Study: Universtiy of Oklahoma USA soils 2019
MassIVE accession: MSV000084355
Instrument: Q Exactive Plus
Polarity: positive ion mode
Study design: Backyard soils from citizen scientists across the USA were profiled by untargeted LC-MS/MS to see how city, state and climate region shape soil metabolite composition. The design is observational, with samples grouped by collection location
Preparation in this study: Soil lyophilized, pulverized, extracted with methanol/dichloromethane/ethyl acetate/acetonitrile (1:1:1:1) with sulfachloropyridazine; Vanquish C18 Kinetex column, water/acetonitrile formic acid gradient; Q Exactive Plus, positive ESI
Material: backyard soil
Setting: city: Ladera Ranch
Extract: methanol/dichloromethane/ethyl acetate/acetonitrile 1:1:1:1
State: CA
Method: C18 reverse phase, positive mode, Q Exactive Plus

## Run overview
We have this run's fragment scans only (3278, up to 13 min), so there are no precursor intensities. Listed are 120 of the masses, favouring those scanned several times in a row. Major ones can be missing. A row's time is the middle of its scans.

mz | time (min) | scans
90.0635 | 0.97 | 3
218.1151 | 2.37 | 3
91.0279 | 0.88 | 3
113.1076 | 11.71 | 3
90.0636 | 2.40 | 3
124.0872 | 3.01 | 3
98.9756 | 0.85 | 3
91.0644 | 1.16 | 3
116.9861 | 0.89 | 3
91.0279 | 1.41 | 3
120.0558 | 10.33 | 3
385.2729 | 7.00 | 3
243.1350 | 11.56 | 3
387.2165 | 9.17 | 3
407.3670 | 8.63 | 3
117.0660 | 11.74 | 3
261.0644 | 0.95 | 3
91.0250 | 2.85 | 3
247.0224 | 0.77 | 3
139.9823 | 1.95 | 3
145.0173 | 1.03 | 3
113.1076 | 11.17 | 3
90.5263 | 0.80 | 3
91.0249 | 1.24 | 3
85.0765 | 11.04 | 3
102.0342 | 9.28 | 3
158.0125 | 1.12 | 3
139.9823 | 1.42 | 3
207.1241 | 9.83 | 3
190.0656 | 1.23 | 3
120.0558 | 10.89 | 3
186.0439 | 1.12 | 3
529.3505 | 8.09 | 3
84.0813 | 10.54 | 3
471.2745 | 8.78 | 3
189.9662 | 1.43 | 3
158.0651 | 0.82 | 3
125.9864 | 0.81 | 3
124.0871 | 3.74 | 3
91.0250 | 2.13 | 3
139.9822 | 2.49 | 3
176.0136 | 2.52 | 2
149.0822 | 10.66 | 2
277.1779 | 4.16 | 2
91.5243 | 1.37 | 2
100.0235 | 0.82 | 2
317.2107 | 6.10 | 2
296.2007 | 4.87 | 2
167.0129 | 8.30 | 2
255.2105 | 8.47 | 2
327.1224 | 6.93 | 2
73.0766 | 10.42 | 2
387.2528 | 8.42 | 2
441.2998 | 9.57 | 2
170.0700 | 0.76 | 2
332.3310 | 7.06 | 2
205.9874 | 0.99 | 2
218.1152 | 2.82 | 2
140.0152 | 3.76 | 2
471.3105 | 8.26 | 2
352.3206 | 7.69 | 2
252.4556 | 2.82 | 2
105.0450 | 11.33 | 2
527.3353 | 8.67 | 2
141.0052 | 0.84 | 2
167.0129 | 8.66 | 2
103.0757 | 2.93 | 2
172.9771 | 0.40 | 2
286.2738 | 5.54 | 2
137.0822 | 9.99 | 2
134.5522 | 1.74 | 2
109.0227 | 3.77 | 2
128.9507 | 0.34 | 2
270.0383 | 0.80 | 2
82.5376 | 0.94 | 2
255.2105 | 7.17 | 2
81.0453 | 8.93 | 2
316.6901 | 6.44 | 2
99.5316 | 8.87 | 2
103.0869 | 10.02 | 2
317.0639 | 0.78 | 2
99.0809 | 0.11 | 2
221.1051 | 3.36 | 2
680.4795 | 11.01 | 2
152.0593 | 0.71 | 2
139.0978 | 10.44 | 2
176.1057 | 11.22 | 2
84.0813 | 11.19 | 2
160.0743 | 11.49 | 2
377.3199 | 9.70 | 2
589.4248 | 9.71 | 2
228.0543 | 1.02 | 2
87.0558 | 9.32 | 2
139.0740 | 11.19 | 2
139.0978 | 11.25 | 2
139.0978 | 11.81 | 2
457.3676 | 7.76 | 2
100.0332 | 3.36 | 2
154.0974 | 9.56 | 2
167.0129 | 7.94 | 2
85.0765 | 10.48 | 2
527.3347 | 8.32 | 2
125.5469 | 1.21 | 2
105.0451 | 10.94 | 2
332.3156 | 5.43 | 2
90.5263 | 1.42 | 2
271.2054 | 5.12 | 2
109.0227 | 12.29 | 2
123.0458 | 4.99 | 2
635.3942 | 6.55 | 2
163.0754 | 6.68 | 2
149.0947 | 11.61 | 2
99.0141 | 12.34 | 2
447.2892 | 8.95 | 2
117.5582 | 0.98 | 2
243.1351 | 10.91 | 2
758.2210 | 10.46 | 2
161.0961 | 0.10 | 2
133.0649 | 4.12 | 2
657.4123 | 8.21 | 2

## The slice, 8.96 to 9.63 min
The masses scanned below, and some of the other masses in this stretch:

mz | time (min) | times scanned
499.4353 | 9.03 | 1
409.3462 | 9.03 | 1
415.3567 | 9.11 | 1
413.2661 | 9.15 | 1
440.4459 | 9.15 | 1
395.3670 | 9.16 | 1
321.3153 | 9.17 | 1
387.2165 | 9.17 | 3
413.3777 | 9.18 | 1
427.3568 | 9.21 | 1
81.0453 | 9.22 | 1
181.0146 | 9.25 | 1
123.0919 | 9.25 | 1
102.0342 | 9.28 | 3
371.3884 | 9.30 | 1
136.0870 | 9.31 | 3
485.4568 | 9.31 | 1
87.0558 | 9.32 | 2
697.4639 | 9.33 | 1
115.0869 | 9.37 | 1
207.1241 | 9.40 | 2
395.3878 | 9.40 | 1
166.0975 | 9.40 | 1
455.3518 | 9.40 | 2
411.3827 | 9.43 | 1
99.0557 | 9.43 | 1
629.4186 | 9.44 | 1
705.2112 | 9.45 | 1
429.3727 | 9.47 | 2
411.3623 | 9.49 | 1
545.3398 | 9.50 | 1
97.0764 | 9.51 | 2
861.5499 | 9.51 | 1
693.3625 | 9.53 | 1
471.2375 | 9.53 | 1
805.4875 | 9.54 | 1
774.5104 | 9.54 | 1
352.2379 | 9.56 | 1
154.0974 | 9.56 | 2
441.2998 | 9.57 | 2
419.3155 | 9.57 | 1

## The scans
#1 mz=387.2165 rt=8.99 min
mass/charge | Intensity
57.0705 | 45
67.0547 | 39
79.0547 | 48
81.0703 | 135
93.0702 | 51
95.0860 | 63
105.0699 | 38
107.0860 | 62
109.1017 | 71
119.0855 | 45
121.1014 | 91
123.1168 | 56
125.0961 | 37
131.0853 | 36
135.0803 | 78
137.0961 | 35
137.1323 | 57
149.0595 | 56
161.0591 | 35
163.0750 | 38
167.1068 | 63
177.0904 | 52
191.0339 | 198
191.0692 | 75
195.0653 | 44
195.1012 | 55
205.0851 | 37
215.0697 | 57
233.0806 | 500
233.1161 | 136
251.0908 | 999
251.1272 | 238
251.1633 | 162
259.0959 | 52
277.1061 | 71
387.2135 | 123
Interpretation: C23H31O5+; most likely C23H30O5 as [M+H]+. No structure assigned. (p = 0.94). Class: Benzopyrans.
Annotated peaks: m/z 387.2135 C23H31O5+ (precursor); m/z 259.0959 C15H15O4+; m/z 251.1272 C14H19O4+; m/z 251.0908 C13H15O5+; m/z 233.0806 C13H13O4+; m/z 215.0697 C13H11O3+; m/z 195.1012 C11H15O3+; m/z 195.0653 C10H11O4+; m/z 191.0339 C10H7O4+; m/z 177.0904 C11H13O2+; m/z 167.1068 C10H15O2+; m/z 149.0595 C9H9O2+; m/z 137.1323 C10H17+; m/z 135.0803 C9H11O+; m/z 123.1168 C9H15+; m/z 121.1014 C9H13+; m/z 119.0855 C9H11+; m/z 109.1017 C8H13+; m/z 107.0860 C8H11+; m/z 95.0860 C7H11+; m/z 93.0702 C7H9+; m/z 81.0703 C6H9+; m/z 79.0547 C6H7+; m/z 57.0705 C4H9+
Possible structures for C23H30O5 [M+H]+ (probability): CC(C)CC(=O)c1c(O)c(C=O)c(O)c2c1OC1(C)C(C2)CC2(C(C)C)CC21 (6%); euglobal IIC, CC(C)CC(=O)c1c(O)c(C=O)c2c(c1O)CC1CC(C(C)C)C=CC1(C)O2 (5%); euglobal T1, CC(C)CC(=O)c1c(O)c(C=O)c(O)c2c1OC1(C)C=CC(C(C)C)CC1C2 (4%); Euglobal Ib, CC(C)CC1CC2(CCC3(C(C)C)CC23)Oc2c(C=O)c(O)c(C=O)c(O)c21 (4%); Euglobal G3, CC(C)CC(=O)c1c(O)c(C=O)c2c(c1O)CCC1(CCC3CC1C3(C)C)O2 (3%); not listed (78%)

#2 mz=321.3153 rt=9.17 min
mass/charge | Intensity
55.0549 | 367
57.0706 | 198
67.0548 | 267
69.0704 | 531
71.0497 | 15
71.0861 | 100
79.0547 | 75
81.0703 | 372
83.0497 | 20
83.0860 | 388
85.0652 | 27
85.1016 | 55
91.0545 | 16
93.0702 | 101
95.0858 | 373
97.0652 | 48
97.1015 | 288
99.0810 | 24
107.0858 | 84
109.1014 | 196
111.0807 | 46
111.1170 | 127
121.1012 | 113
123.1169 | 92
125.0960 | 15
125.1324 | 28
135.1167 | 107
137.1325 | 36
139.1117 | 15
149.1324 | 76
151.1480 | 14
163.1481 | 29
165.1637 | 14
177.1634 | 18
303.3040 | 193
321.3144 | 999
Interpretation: Composition C22H41O+; not identified further. (p = 1.00). Class: Fatty Acyls.
Annotated peaks: m/z 321.3144 C22H41O+ (precursor); m/z 303.3040 C22H39+ (H2O lost); m/z 163.1481 C12H19+; m/z 149.1324 C11H17+; m/z 137.1325 C10H17+; m/z 135.1167 C10H15+; m/z 125.1324 C9H17+; m/z 123.1169 C9H15+; m/z 121.1012 C9H13+; m/z 111.1170 C8H15+; m/z 111.0807 C7H11O+; m/z 109.1014 C8H13+; m/z 107.0858 C8H11+; m/z 99.0810 C6H11O+; m/z 97.1015 C7H13+; m/z 97.0652 C6H9O+; m/z 95.0858 C7H11+; m/z 93.0702 C7H9+; m/z 85.1016 C6H13+; m/z 85.0652 C5H9O+; m/z 83.0860 C6H11+; m/z 81.0703 C6H9+; m/z 79.0547 C6H7+; m/z 71.0861 C5H11+; m/z 69.0704 C5H9+; m/z 67.0548 C5H7+; m/z 57.0706 C4H9+; m/z 55.0549 C4H7+

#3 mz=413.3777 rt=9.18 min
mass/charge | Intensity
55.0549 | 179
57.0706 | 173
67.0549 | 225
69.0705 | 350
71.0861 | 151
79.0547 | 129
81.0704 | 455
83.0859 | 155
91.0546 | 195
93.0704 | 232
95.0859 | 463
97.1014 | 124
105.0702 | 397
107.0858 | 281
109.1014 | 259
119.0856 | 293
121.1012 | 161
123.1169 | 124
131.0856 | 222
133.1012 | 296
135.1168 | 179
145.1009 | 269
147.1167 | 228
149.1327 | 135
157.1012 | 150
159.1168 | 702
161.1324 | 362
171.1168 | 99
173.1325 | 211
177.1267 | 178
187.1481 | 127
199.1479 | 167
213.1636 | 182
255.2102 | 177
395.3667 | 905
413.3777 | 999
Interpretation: Composition C29H49O+; not identified further. (p = 1.00). Class: Steroids and steroid derivatives.
Annotated peaks: m/z 413.3777 C29H49O+ (precursor); m/z 395.3667 C29H47+ (H2O lost); m/z 255.2102 C19H27+; m/z 213.1636 C16H21+; m/z 199.1479 C15H19+; m/z 187.1481 C14H19+; m/z 177.1267 C12H17O+; m/z 173.1325 C13H17+; m/z 171.1168 C13H15+; m/z 161.1324 C12H17+; m/z 159.1168 C12H15+; m/z 157.1012 C12H13+; m/z 149.1327 C11H17+; m/z 147.1167 C11H15+; m/z 145.1009 C11H13+; m/z 135.1168 C10H15+; m/z 133.1012 C10H13+; m/z 131.0856 C10H11+; m/z 123.1169 C9H15+; m/z 121.1012 C9H13+; m/z 119.0856 C9H11+; m/z 109.1014 C8H13+; m/z 107.0858 C8H11+; m/z 105.0702 C8H9+; m/z 97.1014 C7H13+; m/z 95.0859 C7H11+; m/z 93.0704 C7H9+; m/z 91.0546 C7H7+; m/z 83.0859 C6H11+; m/z 81.0704 C6H9+; m/z 79.0547 C6H7+; m/z 71.0861 C5H11+; m/z 69.0705 C5H9+; m/z 67.0549 C5H7+; m/z 57.0706 C4H9+; m/z 55.0549 C4H7+

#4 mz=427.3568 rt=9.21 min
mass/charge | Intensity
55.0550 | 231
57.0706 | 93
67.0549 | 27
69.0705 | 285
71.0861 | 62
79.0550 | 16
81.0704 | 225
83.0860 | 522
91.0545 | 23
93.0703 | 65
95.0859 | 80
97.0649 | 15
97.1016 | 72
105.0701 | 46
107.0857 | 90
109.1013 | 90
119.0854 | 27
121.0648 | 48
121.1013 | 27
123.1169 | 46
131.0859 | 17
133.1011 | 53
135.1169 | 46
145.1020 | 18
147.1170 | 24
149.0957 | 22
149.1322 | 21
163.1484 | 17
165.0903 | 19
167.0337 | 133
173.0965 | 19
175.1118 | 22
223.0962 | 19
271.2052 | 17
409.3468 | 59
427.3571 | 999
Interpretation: C29H47O2+; most likely C29H46O2 as [M+H]+. No structure assigned. (p = 0.93). Class: Steroids and steroid derivatives.
Annotated peaks: m/z 427.3571 C29H47O2+ (precursor); m/z 409.3468 C29H45O+ (H2O lost); m/z 175.1118 C12H15O+; m/z 149.1322 C11H17+; m/z 149.0957 C10H13O+; m/z 147.1170 C11H15+; m/z 135.1169 C10H15+; m/z 133.1011 C10H13+; m/z 123.1169 C9H15+; m/z 121.1013 C9H13+; m/z 121.0648 C8H9O+; m/z 119.0854 C9H11+; m/z 109.1013 C8H13+; m/z 107.0857 C8H11+; m/z 105.0701 C8H9+; m/z 97.1016 C7H13+; m/z 95.0859 C7H11+; m/z 93.0703 C7H9+; m/z 91.0545 C7H7+; m/z 83.0860 C6H11+; m/z 81.0704 C6H9+; m/z 71.0861 C5H11+; m/z 69.0705 C5H9+; m/z 67.0549 C5H7+; m/z 57.0706 C4H9+; m/z 55.0550 C4H7+
Possible structures for C29H46O2 [M+H]+ (probability): 6-Hydroxystigmasta-4,22-dien-3-one, CCC(C=CC(C)C1CCC2C3CC(O)C4=CC(=O)CCC4(C)C3CCC12C)C(C)C (10%); 7-Oxostigmasterol, CCC(C=CC(C)C1CCC2C3C(=O)C=C4CC(O)CCC4(C)C3CCC12C)C(C)C (10%); CCC(C=CC(C)C1CCC2C3CC(=O)C4CC5OC5CC4(C)C3CCC12C)C(C)C (7%); CCC(C=CC(C)C1CCC2C3CC=C4CC(O)CC(=O)C4(C)C3CCC12C)C(C)C (4%); not listed (69%)

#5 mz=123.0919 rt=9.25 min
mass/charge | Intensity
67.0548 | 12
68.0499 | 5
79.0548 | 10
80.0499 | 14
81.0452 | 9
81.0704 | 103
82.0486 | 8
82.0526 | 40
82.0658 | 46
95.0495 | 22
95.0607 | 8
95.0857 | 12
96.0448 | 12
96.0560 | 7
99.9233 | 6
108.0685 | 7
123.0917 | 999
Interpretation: Composition C7H11N2+; not identified further. (p = 0.96).
Annotated peaks: m/z 123.0917 C7H11N2+ (precursor); m/z 95.0607 C5H7N2+ (C2H4 lost); m/z 82.0658 C5H8N+ (C2H3N lost); m/z 81.0704 C6H9+ (CH2N2 lost); m/z 81.0452 C4H5N2+ (C3H6 lost); m/z 80.0499 C5H6N+ (C2H5N lost); m/z 79.0548 C6H7+ (CH4N2 lost); m/z 68.0499 C4H6N+ (C3H5N lost); m/z 67.0548 C5H7+ (C2H4N2 lost)

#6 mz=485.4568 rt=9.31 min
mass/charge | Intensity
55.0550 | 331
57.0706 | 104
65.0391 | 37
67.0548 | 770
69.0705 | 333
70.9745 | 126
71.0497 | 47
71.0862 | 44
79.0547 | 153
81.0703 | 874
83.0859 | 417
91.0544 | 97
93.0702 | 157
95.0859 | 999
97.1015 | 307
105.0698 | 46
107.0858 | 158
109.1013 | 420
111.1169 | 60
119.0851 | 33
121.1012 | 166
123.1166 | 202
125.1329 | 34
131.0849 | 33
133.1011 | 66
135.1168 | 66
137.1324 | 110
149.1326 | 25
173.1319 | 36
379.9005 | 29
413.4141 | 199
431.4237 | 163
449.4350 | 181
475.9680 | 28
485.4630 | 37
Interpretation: C30H61O4+; most likely C30H60O4 as [M+H]+. No structure assigned. (p = 0.98).
Annotated peaks: m/z 449.4350 C30H57O2+ (2 H2O lost); m/z 431.4237 C30H55O+ (3 H2O lost); m/z 413.4141 C30H53+; m/z 137.1324 C10H17+; m/z 135.1168 C10H15+; m/z 133.1011 C10H13+; m/z 123.1166 C9H15+; m/z 121.1012 C9H13+; m/z 111.1169 C8H15+; m/z 109.1013 C8H13+; m/z 107.0858 C8H11+; m/z 105.0698 C8H9+; m/z 97.1015 C7H13+; m/z 95.0859 C7H11+; m/z 93.0702 C7H9+; m/z 91.0544 C7H7+; m/z 83.0859 C6H11+; m/z 81.0703 C6H9+; m/z 79.0547 C6H7+; m/z 71.0862 C5H11+; m/z 71.0497 C4H7O+; m/z 69.0705 C5H9+; m/z 67.0548 C5H7+; m/z 57.0706 C4H9+; m/z 55.0550 C4H7+
Possible structures for C30H60O4 [M+H]+ (probability): 2-[1,2,2-tris(2-hydroxyethyl)cyclodocosyl]ethanol, OCCC1(CCO)CCCCCCCCCCCCCCCCCCCCC1(CCO)CCO (26%); [1,2,2-tris(hydroxymethyl)cyclohexacosyl]methanol, OCC1(CO)CCCCCCCCCCCCCCCCCCCCCCCCC1(CO)CO (5%); cyclotriacontane-1,1,2,2-tetrol, OC1(O)CCCCCCCCCCCCCCCCCCCCCCCCCCCCC1(O)O (5%); not listed (64%)

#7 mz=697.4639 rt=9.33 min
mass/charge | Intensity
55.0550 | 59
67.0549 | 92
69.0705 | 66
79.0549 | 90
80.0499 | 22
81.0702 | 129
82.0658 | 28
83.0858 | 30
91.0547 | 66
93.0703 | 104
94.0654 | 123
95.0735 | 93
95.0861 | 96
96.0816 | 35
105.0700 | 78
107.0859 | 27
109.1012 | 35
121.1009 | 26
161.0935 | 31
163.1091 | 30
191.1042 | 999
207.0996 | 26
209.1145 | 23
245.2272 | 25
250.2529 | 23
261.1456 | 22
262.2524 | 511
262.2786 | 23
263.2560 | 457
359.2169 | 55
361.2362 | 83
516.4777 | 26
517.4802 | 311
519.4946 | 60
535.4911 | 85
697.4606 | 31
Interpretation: Small ions: 105.0700 C8H9+, 95.0861 C7H11+, 94.0654 C6H8N+, 93.0703 C7H9+, 91.0547 C7H7+, 81.0702 C6H9+, 79.0549 C6H7+, 69.0705 C5H9+, 67.0549 C5H7+. No confident formula. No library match.

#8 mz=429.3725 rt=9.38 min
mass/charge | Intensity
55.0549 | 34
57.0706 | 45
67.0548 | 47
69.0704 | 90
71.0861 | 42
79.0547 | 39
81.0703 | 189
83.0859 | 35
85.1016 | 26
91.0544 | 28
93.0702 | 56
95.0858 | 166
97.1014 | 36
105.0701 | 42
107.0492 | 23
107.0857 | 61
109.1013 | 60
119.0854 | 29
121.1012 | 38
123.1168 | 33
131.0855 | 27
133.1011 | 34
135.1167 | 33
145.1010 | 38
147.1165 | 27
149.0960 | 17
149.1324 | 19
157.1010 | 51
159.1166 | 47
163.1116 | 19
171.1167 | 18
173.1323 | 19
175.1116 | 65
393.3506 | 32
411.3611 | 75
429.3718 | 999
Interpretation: Level 3: related to the [M+H-H2O]+ ion of cholestan-6-oxo-3,5-diol (LMST01010126), CC(C)CCCC(C)C1CCC2C3CC(=O)C4(O)CC(O)CCC4(C)C3CCC12C, with +C2H4 (+28.0313 Da). That gives C29H49O2+. Treat the relationship as a lead only.
Annotated peaks: m/z 429.3718 C29H49O2+ (precursor); m/z 411.3611 C29H47O+ (H2O lost); m/z 393.3506 C29H45+ (2 H2O lost); m/z 175.1116 C12H15O+; m/z 173.1323 C13H17+; m/z 171.1167 C13H15+; m/z 163.1116 C11H15O+; m/z 159.1166 C12H15+; m/z 157.1010 C12H13+; m/z 149.1324 C11H17+; m/z 149.0960 C10H13O+; m/z 147.1165 C11H15+; m/z 145.1010 C11H13+; m/z 135.1167 C10H15+; m/z 133.1011 C10H13+; m/z 131.0855 C10H11+; m/z 123.1168 C9H15+; m/z 121.1012 C9H13+; m/z 119.0854 C9H11+; m/z 109.1013 C8H13+; m/z 107.0857 C8H11+; m/z 105.0701 C8H9+; m/z 97.1014 C7H13+; m/z 95.0858 C7H11+; m/z 93.0702 C7H9+; m/z 85.1016 C6H13+; m/z 83.0859 C6H11+; m/z 81.0703 C6H9+; m/z 71.0861 C5H11+; m/z 69.0704 C5H9+; m/z 67.0548 C5H7+; m/z 57.0706 C4H9+; m/z 55.0549 C4H7+

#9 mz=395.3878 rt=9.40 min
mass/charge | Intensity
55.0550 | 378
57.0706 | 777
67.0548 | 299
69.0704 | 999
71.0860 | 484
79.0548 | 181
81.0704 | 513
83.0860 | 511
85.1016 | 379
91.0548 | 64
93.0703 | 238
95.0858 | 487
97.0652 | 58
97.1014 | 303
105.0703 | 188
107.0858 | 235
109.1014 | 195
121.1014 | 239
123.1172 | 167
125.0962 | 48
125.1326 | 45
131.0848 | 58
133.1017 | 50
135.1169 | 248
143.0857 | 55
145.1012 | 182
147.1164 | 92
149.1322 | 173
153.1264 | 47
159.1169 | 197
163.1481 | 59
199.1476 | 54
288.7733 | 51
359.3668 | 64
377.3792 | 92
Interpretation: Composition C26H51O2+; not identified further. (p = 0.98).
Annotated peaks: m/z 377.3792 C26H49O+ (H2O lost); m/z 359.3668 C26H47+ (2 H2O lost); m/z 163.1481 C12H19+; m/z 149.1322 C11H17+; m/z 147.1164 C11H15+; m/z 135.1169 C10H15+; m/z 133.1017 C10H13+; m/z 125.1326 C9H17+; m/z 125.0962 C8H13O+; m/z 123.1172 C9H15+; m/z 121.1014 C9H13+; m/z 109.1014 C8H13+; m/z 107.0858 C8H11+; m/z 105.0703 C8H9+; m/z 97.1014 C7H13+; m/z 97.0652 C6H9O+; m/z 95.0858 C7H11+; m/z 93.0703 C7H9+; m/z 91.0548 C7H7+; m/z 85.1016 C6H13+; m/z 83.0860 C6H11+; m/z 81.0704 C6H9+; m/z 79.0548 C6H7+; m/z 71.0860 C5H11+; m/z 69.0704 C5H9+; m/z 67.0548 C5H7+; m/z 57.0706 C4H9+; m/z 55.0550 C4H7+

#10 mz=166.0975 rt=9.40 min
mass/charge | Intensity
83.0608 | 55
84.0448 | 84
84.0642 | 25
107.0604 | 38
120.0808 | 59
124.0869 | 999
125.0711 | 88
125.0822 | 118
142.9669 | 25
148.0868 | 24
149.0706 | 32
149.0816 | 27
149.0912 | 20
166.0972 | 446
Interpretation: C8H12N3O+; most likely C8H11N3O as [M+H]+. No structure assigned. (p = 0.87).
Annotated peaks: m/z 166.0972 C8H12N3O+ (precursor); m/z 125.0711 C6H9N2O+ (C2H3N lost); m/z 124.0869 C6H10N3+ (C2H2O lost); m/z 84.0448 C4H6NO+ (C4H6N2 lost); m/z 83.0608 C4H7N2+ (C4H5NO lost)
Possible structures for C8H11N3O [M+H]+ (probability): N-(2,5-dimethylpyrimidin-4-yl)acetamide, CC(=O)Nc1nc(C)ncc1C (in silico) (9%); CC(=O)Nc1cnc(C)nc1C (in silico) (4%); CC(=O)Nc1nc(C)cnc1C (in silico) (4%); not listed (83%)

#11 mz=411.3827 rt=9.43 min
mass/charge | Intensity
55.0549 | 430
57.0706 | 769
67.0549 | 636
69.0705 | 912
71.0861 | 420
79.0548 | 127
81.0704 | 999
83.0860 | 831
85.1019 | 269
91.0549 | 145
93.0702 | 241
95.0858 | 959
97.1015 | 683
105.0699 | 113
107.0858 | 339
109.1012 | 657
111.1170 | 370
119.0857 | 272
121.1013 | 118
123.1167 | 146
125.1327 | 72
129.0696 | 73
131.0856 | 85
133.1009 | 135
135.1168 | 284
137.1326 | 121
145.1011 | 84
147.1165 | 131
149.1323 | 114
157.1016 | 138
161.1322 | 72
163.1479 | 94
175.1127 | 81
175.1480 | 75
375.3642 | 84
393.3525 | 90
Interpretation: Composition C26H51O3+; not identified further. (p = 0.99).
Annotated peaks: m/z 375.3642 C26H47O+ (2 H2O lost); m/z 175.1480 C13H19+; m/z 163.1479 C12H19+; m/z 161.1322 C12H17+; m/z 149.1323 C11H17+; m/z 147.1165 C11H15+; m/z 145.1011 C11H13+; m/z 137.1326 C10H17+; m/z 135.1168 C10H15+; m/z 133.1009 C10H13+; m/z 131.0856 C10H11+; m/z 125.1327 C9H17+; m/z 123.1167 C9H15+; m/z 121.1013 C9H13+; m/z 119.0857 C9H11+; m/z 111.1170 C8H15+; m/z 109.1012 C8H13+; m/z 107.0858 C8H11+; m/z 105.0699 C8H9+; m/z 97.1015 C7H13+; m/z 95.0858 C7H11+; m/z 93.0702 C7H9+; m/z 91.0549 C7H7+; m/z 85.1019 C6H13+; m/z 83.0860 C6H11+; m/z 81.0704 C6H9+; m/z 79.0548 C6H7+; m/z 71.0861 C5H11+; m/z 69.0705 C5H9+; m/z 67.0549 C5H7+; m/z 57.0706 C4H9+; m/z 55.0549 C4H7+

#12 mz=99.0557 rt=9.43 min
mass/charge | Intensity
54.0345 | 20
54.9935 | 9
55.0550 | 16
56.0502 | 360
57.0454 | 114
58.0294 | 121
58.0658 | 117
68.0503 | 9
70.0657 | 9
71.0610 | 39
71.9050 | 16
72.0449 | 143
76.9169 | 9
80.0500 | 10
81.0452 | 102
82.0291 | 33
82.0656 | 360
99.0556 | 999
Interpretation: Composition C4H7N2O+; not identified further. (p = 1.00).
Annotated peaks: m/z 99.0556 C4H7N2O+ (precursor); m/z 82.0291 C4H4NO+ (NH3 lost); m/z 81.0452 C4H5N2+ (H2O lost); m/z 72.0449 C3H6NO+ (HCN lost); m/z 71.0610 C3H7N2+ (CO lost); m/z 58.0294 C2H4NO+ (C2H3N lost); m/z 57.0454 C2H5N2+ (C2H2O lost); m/z 56.0502 C3H6N+ (HNCO lost); m/z 54.0345 C3H4N+ (CH3NO lost)

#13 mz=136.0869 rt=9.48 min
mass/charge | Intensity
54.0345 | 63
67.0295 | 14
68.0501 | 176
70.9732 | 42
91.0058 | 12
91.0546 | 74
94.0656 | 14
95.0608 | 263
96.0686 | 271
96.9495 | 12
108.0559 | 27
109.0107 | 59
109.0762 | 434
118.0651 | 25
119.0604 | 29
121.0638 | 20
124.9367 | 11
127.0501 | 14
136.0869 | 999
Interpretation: Composition C7H10N3+; not identified further. (p = 1.00).
Annotated peaks: m/z 136.0869 C7H10N3+ (precursor); m/z 119.0604 C7H7N2+ (NH3 lost); m/z 109.0762 C6H9N2+ (HCN lost); m/z 108.0559 C5H6N3+ (C2H4 lost); m/z 95.0608 C5H7N2+ (C2H3N lost); m/z 68.0501 C4H6N+ (C3H4N2 lost); m/z 54.0345 C3H4N+ (C4H6N2 lost)

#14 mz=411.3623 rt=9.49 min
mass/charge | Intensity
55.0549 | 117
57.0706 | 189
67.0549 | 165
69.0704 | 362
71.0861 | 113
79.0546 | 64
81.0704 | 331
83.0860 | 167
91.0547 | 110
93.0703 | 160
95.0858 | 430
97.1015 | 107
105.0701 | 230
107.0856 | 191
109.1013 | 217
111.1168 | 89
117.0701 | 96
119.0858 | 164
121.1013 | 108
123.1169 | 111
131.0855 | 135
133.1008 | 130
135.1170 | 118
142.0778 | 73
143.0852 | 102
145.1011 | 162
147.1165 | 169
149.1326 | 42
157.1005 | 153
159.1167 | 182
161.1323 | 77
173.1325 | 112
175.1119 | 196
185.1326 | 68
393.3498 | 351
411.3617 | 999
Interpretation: Composition C29H47O+; not identified further. (p = 1.00). Class: Steroids and steroid derivatives.
Annotated peaks: m/z 411.3617 C29H47O+ (precursor); m/z 185.1326 C14H17+; m/z 175.1119 C12H15O+; m/z 173.1325 C13H17+; m/z 161.1323 C12H17+; m/z 159.1167 C12H15+; m/z 157.1005 C12H13+; m/z 149.1326 C11H17+; m/z 147.1165 C11H15+; m/z 145.1011 C11H13+; m/z 143.0852 C11H11+; m/z 142.0778 C11H10+•; m/z 135.1170 C10H15+; m/z 133.1008 C10H13+; m/z 131.0855 C10H11+; m/z 123.1169 C9H15+; m/z 121.1013 C9H13+; m/z 119.0858 C9H11+; m/z 117.0701 C9H9+; m/z 111.1168 C8H15+; m/z 109.1013 C8H13+; m/z 107.0856 C8H11+; m/z 105.0701 C8H9+; m/z 97.1015 C7H13+; m/z 95.0858 C7H11+; m/z 93.0703 C7H9+; m/z 91.0547 C7H7+; m/z 83.0860 C6H11+; m/z 81.0704 C6H9+; m/z 79.0546 C6H7+; m/z 71.0861 C5H11+; m/z 69.0704 C5H9+; m/z 67.0549 C5H7+; m/z 57.0706 C4H9+; m/z 55.0549 C4H7+

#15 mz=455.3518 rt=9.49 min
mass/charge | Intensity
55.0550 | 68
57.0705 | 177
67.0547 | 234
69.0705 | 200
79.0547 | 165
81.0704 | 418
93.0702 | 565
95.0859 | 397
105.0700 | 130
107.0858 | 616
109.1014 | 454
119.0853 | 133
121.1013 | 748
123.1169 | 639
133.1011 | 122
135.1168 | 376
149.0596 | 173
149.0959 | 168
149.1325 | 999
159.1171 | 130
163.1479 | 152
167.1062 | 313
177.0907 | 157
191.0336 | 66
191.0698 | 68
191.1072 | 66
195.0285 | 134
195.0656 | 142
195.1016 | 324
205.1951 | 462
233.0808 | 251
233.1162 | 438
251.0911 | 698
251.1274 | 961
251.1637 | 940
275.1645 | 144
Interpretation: Small ions: 163.1479 C12H19+, 159.1171 C12H15+, 149.1325 C11H17+, 135.1168 C10H15+, 133.1011 C10H13+, 123.1169 C9H15+, 121.1013 C9H13+, 119.0853 C9H11+, 109.1014 C8H13+, 107.0858 C8H11+, 105.0700 C8H9+, 95.0859 C7H11+, 93.0702 C7H9+, 81.0704 C6H9+, 79.0547 C6H7+, 69.0705 C5H9+, 67.0547 C5H7+, 57.0705 C4H9+. No confident formula. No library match.

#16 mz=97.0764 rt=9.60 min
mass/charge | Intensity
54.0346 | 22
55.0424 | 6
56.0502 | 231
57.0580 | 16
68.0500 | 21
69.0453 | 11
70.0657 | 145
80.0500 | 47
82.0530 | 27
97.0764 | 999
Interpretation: Composition C5H9N2+; not identified further. (p = 1.00).
Annotated peaks: m/z 97.0764 C5H9N2+ (precursor); m/z 80.0500 C5H6N+ (NH3 lost); m/z 70.0657 C4H8N+ (HCN lost); m/z 69.0453 C3H5N2+ (C2H4 lost); m/z 68.0500 C4H6N+ (CH3N lost); m/z 56.0502 C3H6N+ (C2H3N lost); m/z 54.0346 C3H4N+ (C2H5N lost)

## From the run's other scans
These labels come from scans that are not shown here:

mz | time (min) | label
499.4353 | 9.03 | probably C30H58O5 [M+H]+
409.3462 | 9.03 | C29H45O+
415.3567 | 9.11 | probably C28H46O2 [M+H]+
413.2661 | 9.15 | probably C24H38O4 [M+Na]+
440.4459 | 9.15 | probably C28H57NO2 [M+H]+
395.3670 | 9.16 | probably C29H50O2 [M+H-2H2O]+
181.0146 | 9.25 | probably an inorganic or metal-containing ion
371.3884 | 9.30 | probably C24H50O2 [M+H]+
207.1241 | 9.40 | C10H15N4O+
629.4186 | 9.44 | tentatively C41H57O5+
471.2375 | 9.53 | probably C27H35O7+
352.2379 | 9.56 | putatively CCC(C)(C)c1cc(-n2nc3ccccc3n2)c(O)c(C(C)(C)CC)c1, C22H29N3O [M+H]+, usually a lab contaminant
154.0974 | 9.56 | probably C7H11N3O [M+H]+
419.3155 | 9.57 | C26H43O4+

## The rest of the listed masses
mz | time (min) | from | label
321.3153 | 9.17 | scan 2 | C22H41O+
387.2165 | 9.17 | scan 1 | probably C23H30O5 [M+H]+
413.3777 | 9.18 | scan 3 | C29H49O+
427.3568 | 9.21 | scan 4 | probably C29H46O2 [M+H]+
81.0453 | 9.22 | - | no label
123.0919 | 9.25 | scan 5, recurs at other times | C7H11N2+ (perhaps background, or a peak's tail)
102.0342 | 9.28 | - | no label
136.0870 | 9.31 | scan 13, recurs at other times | C7H10N3+ (perhaps background, or a peak's tail)
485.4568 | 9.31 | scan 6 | probably C30H60O4 [M+H]+
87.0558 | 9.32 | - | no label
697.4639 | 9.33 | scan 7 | no label
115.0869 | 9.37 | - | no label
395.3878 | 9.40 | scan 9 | C26H51O2+
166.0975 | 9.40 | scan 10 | probably C8H11N3O [M+H]+
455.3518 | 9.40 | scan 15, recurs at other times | no label (perhaps background, or a peak's tail)
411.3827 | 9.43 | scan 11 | C26H51O3+
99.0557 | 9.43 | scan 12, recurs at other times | C4H7N2O+ (perhaps background, or a peak's tail)
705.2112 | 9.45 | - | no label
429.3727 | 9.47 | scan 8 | C29H49O2+
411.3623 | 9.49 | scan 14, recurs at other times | C29H47O+ (perhaps background, or a peak's tail)
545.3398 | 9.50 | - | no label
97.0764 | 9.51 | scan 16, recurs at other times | C5H9N2+ (perhaps background, or a peak's tail)
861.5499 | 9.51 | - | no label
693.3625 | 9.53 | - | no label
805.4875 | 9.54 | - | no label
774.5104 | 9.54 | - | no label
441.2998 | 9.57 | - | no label